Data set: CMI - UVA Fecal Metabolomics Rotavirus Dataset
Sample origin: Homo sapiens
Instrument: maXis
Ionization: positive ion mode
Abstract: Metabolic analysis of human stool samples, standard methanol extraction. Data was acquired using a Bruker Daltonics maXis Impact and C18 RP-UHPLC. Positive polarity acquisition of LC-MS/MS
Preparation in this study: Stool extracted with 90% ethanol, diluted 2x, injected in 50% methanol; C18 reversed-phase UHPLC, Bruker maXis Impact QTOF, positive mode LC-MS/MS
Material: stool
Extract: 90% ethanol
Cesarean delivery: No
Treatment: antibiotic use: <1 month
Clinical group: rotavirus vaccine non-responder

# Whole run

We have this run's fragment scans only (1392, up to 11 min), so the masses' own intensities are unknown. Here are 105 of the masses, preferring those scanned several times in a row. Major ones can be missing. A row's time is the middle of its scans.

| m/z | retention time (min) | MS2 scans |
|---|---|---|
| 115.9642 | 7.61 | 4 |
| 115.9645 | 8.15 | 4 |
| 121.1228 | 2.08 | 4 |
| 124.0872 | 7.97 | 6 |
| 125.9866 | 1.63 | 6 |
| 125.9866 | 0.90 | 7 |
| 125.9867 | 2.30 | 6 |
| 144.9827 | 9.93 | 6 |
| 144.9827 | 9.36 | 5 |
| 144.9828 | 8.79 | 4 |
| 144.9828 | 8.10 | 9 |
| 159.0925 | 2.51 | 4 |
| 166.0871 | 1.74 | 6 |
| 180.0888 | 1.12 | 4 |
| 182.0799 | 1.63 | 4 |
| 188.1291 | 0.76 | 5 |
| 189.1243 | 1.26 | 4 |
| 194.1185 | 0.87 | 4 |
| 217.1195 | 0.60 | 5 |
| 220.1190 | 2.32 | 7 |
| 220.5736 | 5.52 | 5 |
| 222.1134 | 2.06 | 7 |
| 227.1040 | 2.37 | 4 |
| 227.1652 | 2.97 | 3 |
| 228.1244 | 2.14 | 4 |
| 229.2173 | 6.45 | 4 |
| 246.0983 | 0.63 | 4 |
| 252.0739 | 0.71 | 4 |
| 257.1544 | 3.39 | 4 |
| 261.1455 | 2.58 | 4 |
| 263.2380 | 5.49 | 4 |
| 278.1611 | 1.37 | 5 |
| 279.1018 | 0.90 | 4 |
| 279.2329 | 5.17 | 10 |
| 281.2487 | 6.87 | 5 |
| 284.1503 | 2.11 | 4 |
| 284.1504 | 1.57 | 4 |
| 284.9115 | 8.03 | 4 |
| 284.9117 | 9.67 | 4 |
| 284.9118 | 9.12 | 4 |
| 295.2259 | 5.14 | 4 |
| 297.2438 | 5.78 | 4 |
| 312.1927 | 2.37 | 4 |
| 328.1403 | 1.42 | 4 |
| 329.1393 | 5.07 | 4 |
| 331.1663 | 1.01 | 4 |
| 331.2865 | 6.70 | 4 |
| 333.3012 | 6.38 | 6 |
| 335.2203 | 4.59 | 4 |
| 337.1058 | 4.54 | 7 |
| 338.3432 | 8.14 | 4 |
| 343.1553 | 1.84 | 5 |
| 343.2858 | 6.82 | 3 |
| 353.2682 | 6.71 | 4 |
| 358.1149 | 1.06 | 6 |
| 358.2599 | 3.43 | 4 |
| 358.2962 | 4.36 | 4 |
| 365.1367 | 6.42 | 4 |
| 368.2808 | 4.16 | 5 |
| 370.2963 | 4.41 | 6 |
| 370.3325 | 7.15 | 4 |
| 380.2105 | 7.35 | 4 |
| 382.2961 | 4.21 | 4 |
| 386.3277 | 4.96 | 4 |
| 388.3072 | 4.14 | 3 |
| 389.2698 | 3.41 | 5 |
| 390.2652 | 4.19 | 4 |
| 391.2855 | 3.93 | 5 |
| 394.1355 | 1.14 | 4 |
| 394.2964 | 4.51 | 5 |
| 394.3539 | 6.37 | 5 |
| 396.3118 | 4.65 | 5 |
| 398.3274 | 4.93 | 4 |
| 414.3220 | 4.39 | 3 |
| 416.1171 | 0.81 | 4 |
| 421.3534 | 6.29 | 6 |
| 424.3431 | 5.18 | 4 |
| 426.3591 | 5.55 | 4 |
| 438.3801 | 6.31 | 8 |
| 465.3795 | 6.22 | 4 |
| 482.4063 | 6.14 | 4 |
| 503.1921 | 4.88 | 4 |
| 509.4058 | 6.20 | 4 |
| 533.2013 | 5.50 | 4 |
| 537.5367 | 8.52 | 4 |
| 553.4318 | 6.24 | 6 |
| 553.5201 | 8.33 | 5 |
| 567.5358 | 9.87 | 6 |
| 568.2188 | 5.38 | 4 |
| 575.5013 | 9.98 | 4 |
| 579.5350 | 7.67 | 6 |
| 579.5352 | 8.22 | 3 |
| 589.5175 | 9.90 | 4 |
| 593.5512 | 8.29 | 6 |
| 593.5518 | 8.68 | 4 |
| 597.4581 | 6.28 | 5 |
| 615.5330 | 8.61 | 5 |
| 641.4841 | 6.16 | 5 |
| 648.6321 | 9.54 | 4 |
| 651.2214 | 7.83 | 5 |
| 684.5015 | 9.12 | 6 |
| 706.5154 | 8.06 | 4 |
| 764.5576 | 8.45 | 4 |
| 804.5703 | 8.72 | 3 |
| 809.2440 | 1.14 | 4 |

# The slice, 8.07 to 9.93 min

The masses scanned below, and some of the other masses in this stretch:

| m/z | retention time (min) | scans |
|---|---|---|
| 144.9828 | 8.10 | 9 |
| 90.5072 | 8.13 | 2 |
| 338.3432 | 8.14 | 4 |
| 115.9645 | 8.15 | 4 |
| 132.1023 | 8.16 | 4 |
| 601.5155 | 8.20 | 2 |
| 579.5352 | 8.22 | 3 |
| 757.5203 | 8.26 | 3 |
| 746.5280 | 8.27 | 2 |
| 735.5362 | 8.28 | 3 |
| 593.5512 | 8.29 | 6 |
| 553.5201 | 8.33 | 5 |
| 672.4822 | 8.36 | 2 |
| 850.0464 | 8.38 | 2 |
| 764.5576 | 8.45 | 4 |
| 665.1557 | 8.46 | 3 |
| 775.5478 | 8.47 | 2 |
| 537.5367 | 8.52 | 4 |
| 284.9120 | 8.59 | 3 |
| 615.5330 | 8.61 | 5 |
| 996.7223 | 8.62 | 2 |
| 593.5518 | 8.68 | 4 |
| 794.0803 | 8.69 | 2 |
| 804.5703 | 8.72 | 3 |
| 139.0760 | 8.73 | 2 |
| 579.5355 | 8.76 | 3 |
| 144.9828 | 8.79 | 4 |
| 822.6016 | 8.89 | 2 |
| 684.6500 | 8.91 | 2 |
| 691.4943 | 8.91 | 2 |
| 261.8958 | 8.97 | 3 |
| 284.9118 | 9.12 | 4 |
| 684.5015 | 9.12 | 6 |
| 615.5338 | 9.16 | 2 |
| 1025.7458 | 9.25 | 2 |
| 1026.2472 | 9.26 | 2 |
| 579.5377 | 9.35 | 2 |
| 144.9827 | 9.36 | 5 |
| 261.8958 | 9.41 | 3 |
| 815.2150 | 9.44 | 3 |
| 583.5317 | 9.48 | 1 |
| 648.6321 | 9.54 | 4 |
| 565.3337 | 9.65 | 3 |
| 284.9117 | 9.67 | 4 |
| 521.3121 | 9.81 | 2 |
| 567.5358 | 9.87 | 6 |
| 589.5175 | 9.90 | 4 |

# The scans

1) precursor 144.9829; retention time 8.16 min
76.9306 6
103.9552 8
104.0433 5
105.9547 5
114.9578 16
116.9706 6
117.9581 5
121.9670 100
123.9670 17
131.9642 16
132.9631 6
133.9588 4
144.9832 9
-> Likely inorganic or metal-containing ion.

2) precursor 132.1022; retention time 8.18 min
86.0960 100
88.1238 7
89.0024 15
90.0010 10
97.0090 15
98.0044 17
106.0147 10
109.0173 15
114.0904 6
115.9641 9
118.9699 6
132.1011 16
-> Ion C6H14NO2+, likely [M+H]+ of C6H13NO2; structure open. Class: Carboxylic acids and derivatives. A better scan would help confirm this.
Peak formulas, by exact mass:
- 132.1011: C6H14NO2+ (precursor)
- 86.0960: C5H12N+ (loss of CH2O2)
Structure candidates for C6H13NO2 [M+H]+, most likely first:
- 0.47 Leucine, CC(C)CC(N)C(=O)O
- 0.06 Isoleucine, CCC(C)C(N)C(=O)O
- 0.47 not listed

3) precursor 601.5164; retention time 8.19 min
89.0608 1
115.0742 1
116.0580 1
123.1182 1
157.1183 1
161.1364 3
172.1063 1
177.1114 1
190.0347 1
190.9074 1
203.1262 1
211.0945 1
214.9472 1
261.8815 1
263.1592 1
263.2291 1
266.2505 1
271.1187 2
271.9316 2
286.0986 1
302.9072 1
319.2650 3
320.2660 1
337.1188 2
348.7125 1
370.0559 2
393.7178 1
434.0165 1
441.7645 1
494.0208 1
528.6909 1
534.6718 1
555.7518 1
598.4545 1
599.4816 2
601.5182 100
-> Best ion formula, uncertain: C37H70NaO4+. Another ion of the same compound would help confirm this.

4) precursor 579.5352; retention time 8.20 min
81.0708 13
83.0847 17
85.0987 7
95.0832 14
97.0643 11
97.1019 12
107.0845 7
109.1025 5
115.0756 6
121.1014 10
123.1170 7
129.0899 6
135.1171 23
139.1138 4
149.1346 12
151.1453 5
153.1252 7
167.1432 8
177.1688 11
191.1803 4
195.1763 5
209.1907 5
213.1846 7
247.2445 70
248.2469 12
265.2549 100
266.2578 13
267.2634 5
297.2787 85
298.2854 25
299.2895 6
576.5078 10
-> Best ion formula, uncertain: C37H71O4+. A better scan would help confirm this.

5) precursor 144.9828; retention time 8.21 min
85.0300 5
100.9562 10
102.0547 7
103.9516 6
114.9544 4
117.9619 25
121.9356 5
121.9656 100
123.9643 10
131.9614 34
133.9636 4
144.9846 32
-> Likely inorganic or metal-containing ion.

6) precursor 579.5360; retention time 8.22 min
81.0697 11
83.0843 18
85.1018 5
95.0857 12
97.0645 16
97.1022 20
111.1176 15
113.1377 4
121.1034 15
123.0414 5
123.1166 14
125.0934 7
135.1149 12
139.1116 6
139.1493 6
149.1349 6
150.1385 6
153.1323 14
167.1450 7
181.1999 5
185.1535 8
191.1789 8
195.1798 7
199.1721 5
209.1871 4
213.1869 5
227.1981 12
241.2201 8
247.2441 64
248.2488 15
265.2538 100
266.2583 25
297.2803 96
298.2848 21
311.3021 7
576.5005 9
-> Best ion formula, uncertain: C37H71O4+. A better scan would help confirm this.
Peak formulas, by exact mass:
- 297.2803: C19H37O2+
- 265.2538: C18H33O+
- 185.1535: C11H21O2+
- 139.1493: C10H19+
- 139.1116: C9H15O+
- 123.1166: C9H15+
- 111.1176: C8H15+
- 97.1022: C7H13+
- 97.0645: C6H9O+
- 95.0857: C7H11+
- 85.1018: C6H13+
- 81.0697: C6H9+

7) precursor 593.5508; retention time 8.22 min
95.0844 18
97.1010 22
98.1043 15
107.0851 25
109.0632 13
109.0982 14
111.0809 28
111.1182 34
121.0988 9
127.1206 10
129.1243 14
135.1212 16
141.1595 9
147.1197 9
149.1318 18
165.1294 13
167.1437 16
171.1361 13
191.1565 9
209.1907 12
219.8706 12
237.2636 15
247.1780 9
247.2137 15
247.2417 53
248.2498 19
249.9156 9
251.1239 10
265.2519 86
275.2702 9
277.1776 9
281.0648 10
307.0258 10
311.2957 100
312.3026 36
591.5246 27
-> Best ion formula, uncertain: C38H73O4+.

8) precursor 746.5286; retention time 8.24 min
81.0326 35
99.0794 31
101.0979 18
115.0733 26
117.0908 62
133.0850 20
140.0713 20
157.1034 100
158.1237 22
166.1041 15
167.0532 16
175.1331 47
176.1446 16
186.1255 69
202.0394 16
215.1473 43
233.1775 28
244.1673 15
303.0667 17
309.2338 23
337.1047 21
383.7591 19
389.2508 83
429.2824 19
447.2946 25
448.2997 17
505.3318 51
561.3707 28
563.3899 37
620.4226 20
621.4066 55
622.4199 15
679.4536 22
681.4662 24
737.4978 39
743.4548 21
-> Best ion formula, uncertain: C36H76NO14+. The call may need more than this one scan.

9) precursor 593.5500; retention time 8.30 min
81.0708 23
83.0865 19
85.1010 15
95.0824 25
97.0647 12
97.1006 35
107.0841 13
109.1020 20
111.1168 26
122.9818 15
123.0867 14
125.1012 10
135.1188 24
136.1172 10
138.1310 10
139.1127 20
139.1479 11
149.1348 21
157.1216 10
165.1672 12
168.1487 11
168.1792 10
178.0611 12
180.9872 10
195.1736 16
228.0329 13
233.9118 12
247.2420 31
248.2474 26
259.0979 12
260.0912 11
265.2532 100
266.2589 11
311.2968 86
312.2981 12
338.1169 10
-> Composition C38H73O4+; not identified further.
Peak formulas, by exact mass:
- 311.2968: C20H39O2+
- 265.2532: C18H33O+
- 247.2420: C18H31+
- 139.1479: C10H19+
- 139.1127: C9H15O+
- 111.1168: C8H15+
- 109.1020: C8H13+
- 97.1006: C7H13+
- 97.0647: C6H9O+
- 85.1010: C6H13+
- 83.0865: C6H11+
- 81.0708: C6H9+

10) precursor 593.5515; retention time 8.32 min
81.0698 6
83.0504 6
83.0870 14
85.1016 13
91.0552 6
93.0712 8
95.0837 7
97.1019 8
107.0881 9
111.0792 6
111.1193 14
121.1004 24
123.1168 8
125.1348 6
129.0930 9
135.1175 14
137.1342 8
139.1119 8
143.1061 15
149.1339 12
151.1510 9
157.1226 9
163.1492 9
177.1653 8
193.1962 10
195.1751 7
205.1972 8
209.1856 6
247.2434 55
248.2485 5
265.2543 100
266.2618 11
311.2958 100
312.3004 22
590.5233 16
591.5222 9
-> Composition C38H73O4+; not identified further.
Peak formulas, by exact mass:
- 311.2958: C20H39O2+
- 265.2543: C18H33O+
- 247.2434: C18H31+
- 195.1751: C13H23O+
- 193.1962: C14H25+
- 163.1492: C12H19+
- 157.1226: C9H17O2+
- 143.1061: C8H15O2+
- 139.1119: C9H15O+
- 135.1175: C10H15+
- 123.1168: C9H15+
- 97.1019: C7H13+
- 91.0552: C7H7+
- 85.1016: C6H13+
- 83.0504: C5H7O+
- 81.0698: C6H9+

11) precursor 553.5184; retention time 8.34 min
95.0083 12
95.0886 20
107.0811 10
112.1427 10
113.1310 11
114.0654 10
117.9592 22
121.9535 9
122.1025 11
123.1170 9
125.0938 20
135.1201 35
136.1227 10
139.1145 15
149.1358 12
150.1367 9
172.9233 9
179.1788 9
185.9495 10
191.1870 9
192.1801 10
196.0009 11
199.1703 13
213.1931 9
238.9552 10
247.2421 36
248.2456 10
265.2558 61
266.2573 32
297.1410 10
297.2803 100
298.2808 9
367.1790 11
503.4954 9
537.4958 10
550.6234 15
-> Best ion formula, uncertain: C35H69O4+. A better scan would help confirm this. Some main peaks are unassigned, so the spectrum may be mixed.

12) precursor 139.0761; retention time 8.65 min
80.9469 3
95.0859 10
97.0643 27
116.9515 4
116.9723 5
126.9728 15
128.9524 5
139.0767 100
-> Ion C8H11O2+, likely [M+H]+ of C8H10O2; structure open.
Peak formulas, by exact mass:
- 139.0767: C8H11O2+ (precursor)
- 97.0643: C6H9O+ (loss of C2H2O)
- 95.0859: C7H11+ (loss of CO2)
Structure candidates for C8H10O2 [M+H]+, most likely first:
- 0.46 3-Acetyl-2,5-dimethylfuran, CC(=O)c1cc(C)oc1C
- 0.05 [(3Z)-hexa-1,3,5-trien-2-yl] acetate, C=CC=CC(=C)OC(C)=O
- 0.04 2-ethenylbuta-1,3-dienyl acetate, C=CC(C=C)=COC(C)=O
- 0.45 not listed

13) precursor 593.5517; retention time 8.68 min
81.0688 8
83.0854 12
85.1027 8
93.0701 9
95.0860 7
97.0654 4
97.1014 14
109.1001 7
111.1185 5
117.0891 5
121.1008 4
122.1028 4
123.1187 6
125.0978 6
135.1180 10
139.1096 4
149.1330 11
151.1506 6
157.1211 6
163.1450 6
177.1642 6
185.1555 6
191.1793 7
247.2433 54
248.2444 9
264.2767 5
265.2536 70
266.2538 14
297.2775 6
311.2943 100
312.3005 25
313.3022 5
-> Composition C38H73O4+; not identified further. Class: Fatty Acyls.
Peak formulas, by exact mass:
- 311.2943: C20H39O2+
- 265.2536: C18H33O+
- 247.2433: C18H31+
- 191.1793: C14H23+
- 177.1642: C13H21+
- 149.1330: C11H17+
- 135.1180: C10H15+
- 121.1008: C9H13+
- 97.1014: C7H13+
- 97.0654: C6H9O+
- 95.0860: C7H11+
- 93.0701: C7H9+
- 83.0854: C6H11+

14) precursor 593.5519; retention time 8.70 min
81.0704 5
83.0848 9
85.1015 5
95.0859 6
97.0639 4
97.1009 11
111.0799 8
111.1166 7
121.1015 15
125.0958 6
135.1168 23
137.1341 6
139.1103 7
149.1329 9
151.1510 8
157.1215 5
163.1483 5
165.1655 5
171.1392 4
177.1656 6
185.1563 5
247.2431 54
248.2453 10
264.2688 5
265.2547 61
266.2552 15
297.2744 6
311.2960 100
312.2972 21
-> Composition C38H73O4+; not identified further. Class: Fatty Acyls.
Peak formulas, by exact mass:
- 311.2960: C20H39O2+
- 247.2431: C18H31+
- 171.1392: C10H19O2+
- 163.1483: C12H19+
- 149.1329: C11H17+
- 135.1168: C10H15+
- 125.0958: C8H13O+
- 121.1015: C9H13+
- 111.1166: C8H15+
- 111.0799: C7H11O+
- 97.1009: C7H13+
- 95.0859: C7H11+
- 85.1015: C6H13+
- 83.0848: C6H11+
- 81.0704: C6H9+

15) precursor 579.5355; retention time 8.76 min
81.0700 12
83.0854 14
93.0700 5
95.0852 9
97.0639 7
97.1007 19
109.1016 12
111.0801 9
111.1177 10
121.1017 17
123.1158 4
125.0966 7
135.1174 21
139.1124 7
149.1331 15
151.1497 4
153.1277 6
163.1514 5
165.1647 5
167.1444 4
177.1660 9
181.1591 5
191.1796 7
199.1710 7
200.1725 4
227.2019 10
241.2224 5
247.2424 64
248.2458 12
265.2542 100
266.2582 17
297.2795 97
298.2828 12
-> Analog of DG 36:2; mass difference -42.0106, -C2H2O. (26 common, 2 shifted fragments) That gives C37H70O4 ([M+H]+). Treat the relationship as a lead only.
Peak formulas, by exact mass:
- 297.2795: C19H37O2+
- 265.2542: C18H33O+
- 247.2424: C18H31+
- 191.1796: C14H23+
- 181.1591: C12H21O+
- 167.1444: C11H19O+
- 165.1647: C12H21+
- 153.1277: C10H17O+
- 149.1331: C11H17+
- 139.1124: C9H15O+
- 135.1174: C10H15+
- 125.0966: C8H13O+
- 121.1017: C9H13+
- 111.1177: C8H15+
- 109.1016: C8H13+
- 97.1007: C7H13+
- 95.0852: C7H11+
- 83.0854: C6H11+
- 81.0700: C6H9+

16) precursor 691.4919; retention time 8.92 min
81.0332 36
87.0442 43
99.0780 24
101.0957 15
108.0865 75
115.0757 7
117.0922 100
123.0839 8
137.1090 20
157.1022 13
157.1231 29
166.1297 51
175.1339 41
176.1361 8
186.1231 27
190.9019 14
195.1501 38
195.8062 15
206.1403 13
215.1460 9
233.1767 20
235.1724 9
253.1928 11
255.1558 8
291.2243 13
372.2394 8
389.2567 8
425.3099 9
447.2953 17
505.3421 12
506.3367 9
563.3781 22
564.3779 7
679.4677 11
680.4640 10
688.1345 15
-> By mass alone: 157.1231 C9H17O2+, 157.1022 C12H13+, 115.0757 C6H11O2+, 87.0442 C4H7O2+.

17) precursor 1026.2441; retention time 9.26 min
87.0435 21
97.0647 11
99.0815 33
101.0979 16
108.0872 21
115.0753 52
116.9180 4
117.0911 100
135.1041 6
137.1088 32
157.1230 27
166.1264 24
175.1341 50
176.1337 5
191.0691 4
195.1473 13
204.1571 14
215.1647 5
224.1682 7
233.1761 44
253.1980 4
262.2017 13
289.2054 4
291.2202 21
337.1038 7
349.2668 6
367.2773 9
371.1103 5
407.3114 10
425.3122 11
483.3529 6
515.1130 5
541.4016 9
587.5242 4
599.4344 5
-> By mass alone: 157.1230 C9H17O2+, 99.0815 C6H11O+.

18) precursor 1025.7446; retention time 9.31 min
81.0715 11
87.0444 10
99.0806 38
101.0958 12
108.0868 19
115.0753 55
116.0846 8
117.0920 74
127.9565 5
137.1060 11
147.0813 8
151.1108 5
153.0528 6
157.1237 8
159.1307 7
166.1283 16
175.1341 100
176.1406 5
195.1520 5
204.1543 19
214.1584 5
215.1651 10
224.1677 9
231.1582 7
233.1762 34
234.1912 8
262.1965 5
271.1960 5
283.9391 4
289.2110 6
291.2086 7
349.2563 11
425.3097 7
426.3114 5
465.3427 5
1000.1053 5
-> By mass alone: 117.0920 C6H13O2+, 99.0806 C6H11O+, 87.0444 C4H7O2+.

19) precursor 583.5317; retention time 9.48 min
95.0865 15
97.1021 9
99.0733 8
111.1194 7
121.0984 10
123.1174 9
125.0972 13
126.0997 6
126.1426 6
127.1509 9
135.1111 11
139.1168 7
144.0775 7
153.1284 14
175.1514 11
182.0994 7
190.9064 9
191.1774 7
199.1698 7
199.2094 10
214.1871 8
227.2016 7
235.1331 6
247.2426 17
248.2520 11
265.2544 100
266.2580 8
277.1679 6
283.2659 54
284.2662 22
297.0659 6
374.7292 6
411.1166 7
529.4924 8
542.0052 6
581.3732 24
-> Composition C36H71O5+; not identified further.
Peak formulas, by exact mass:
- 265.2544: C18H33O+
- 247.2426: C18H31+
- 227.2016: C14H27O2+
- 199.1698: C12H23O2+
- 153.1284: C10H17O+
- 125.0972: C8H13O+
- 123.1174: C9H15+
- 97.1021: C7H13+
- 95.0865: C7H11+
Structure candidates for C36H70O5 [M+H]+, most likely first:
- 0.06 12-(7-hydroxyoctadecanoyloxy)octadecanoic acid, CCCCCCCCCCCC(O)CCCCCC(=O)OC(CCCCCC)CCCCCCCCCCC(=O)O
- 0.06 12-(12-hydroxyoctadecanoyloxy)octadecanoic acid, CCCCCCC(O)CCCCCCCCCCC(=O)OC(CCCCCC)CCCCCCCCCCC(=O)O
- 0.88 not listed

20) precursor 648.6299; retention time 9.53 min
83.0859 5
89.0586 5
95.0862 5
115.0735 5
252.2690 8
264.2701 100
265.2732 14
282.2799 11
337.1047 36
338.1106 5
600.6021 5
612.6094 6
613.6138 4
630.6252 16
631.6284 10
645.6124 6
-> ceramide; Cer 18:1;O2/24:1; C42H81NO3; [M+H]+.
Peak formulas, by exact mass:
- 612.6094: C42H78NO+ (loss of 2 H2O)
- 282.2799: C18H36NO+
- 264.2701: C18H34N+
- 252.2690: C17H34N+
- 95.0862: C7H11+
- 83.0859: C6H11+

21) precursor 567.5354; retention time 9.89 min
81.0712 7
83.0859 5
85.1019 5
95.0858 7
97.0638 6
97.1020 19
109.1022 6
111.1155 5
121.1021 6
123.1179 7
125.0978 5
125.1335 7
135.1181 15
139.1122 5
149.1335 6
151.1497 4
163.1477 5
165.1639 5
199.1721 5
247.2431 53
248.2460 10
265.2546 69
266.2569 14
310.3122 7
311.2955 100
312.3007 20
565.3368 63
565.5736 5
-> Composition C36H71O4+; not identified further.
Peak formulas, by exact mass:
- 311.2955: C20H39O2+
- 265.2546: C18H33O+
- 247.2431: C18H31+
- 165.1639: C12H21+
- 163.1477: C12H19+
- 149.1335: C11H17+
- 139.1122: C9H15O+
- 135.1181: C10H15+
- 125.1335: C9H17+
- 123.1179: C9H15+
- 121.1021: C9H13+
- 109.1022: C8H13+
- 97.1020: C7H13+
- 95.0858: C7H11+
- 85.1019: C6H13+
- 83.0859: C6H11+

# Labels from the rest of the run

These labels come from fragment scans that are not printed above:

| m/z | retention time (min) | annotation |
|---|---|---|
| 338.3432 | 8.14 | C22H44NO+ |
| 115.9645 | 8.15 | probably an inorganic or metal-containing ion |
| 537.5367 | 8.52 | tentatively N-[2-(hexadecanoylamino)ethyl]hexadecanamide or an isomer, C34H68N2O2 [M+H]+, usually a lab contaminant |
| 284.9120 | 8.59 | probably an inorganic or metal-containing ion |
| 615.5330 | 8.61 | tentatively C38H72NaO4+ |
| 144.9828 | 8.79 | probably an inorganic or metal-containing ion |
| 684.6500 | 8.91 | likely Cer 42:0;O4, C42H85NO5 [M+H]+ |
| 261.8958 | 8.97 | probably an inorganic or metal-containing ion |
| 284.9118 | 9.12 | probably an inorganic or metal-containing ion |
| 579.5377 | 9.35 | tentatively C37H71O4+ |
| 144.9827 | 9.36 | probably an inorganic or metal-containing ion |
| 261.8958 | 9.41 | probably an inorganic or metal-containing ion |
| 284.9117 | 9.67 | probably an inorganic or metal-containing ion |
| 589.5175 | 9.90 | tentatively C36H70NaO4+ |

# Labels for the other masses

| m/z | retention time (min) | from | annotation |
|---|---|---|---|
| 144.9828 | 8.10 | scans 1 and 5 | probably an inorganic or metal-containing ion |
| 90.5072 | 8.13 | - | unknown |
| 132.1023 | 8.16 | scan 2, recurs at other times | probably C6H13NO2 [M+H]+ (perhaps background, or a peak's tail) |
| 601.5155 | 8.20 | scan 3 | tentatively C37H70NaO4+ |
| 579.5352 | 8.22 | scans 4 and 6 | tentatively C37H71O4+ |
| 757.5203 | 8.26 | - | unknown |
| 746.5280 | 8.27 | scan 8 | tentatively C36H76NO14+ |
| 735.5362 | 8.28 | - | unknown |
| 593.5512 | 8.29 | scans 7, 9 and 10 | tentatively C38H73O4+ |
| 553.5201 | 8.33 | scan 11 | tentatively C35H69O4+ (the spectrum may be mixed) |
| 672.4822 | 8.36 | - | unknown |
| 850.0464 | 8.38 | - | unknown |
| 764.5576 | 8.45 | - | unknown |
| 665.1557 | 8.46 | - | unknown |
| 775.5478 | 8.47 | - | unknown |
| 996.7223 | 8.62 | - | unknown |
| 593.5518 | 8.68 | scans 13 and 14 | C38H73O4+ |
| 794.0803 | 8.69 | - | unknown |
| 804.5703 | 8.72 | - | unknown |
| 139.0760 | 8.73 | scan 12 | probably C8H10O2 [M+H]+ |
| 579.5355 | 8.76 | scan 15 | probably C37H70O4 [M+H]+ |
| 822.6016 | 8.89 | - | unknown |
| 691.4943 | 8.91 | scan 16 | unknown |
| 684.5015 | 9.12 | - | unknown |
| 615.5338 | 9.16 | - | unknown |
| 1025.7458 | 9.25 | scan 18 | unknown |
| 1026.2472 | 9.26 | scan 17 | unknown |
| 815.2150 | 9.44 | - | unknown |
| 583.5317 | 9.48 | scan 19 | C36H71O5+ |
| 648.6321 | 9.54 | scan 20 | Cer 18:1;O2/24:1, C42H81NO3 [M+H]+ |
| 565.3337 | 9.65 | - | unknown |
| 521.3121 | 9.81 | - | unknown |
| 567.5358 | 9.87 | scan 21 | C36H71O4+ |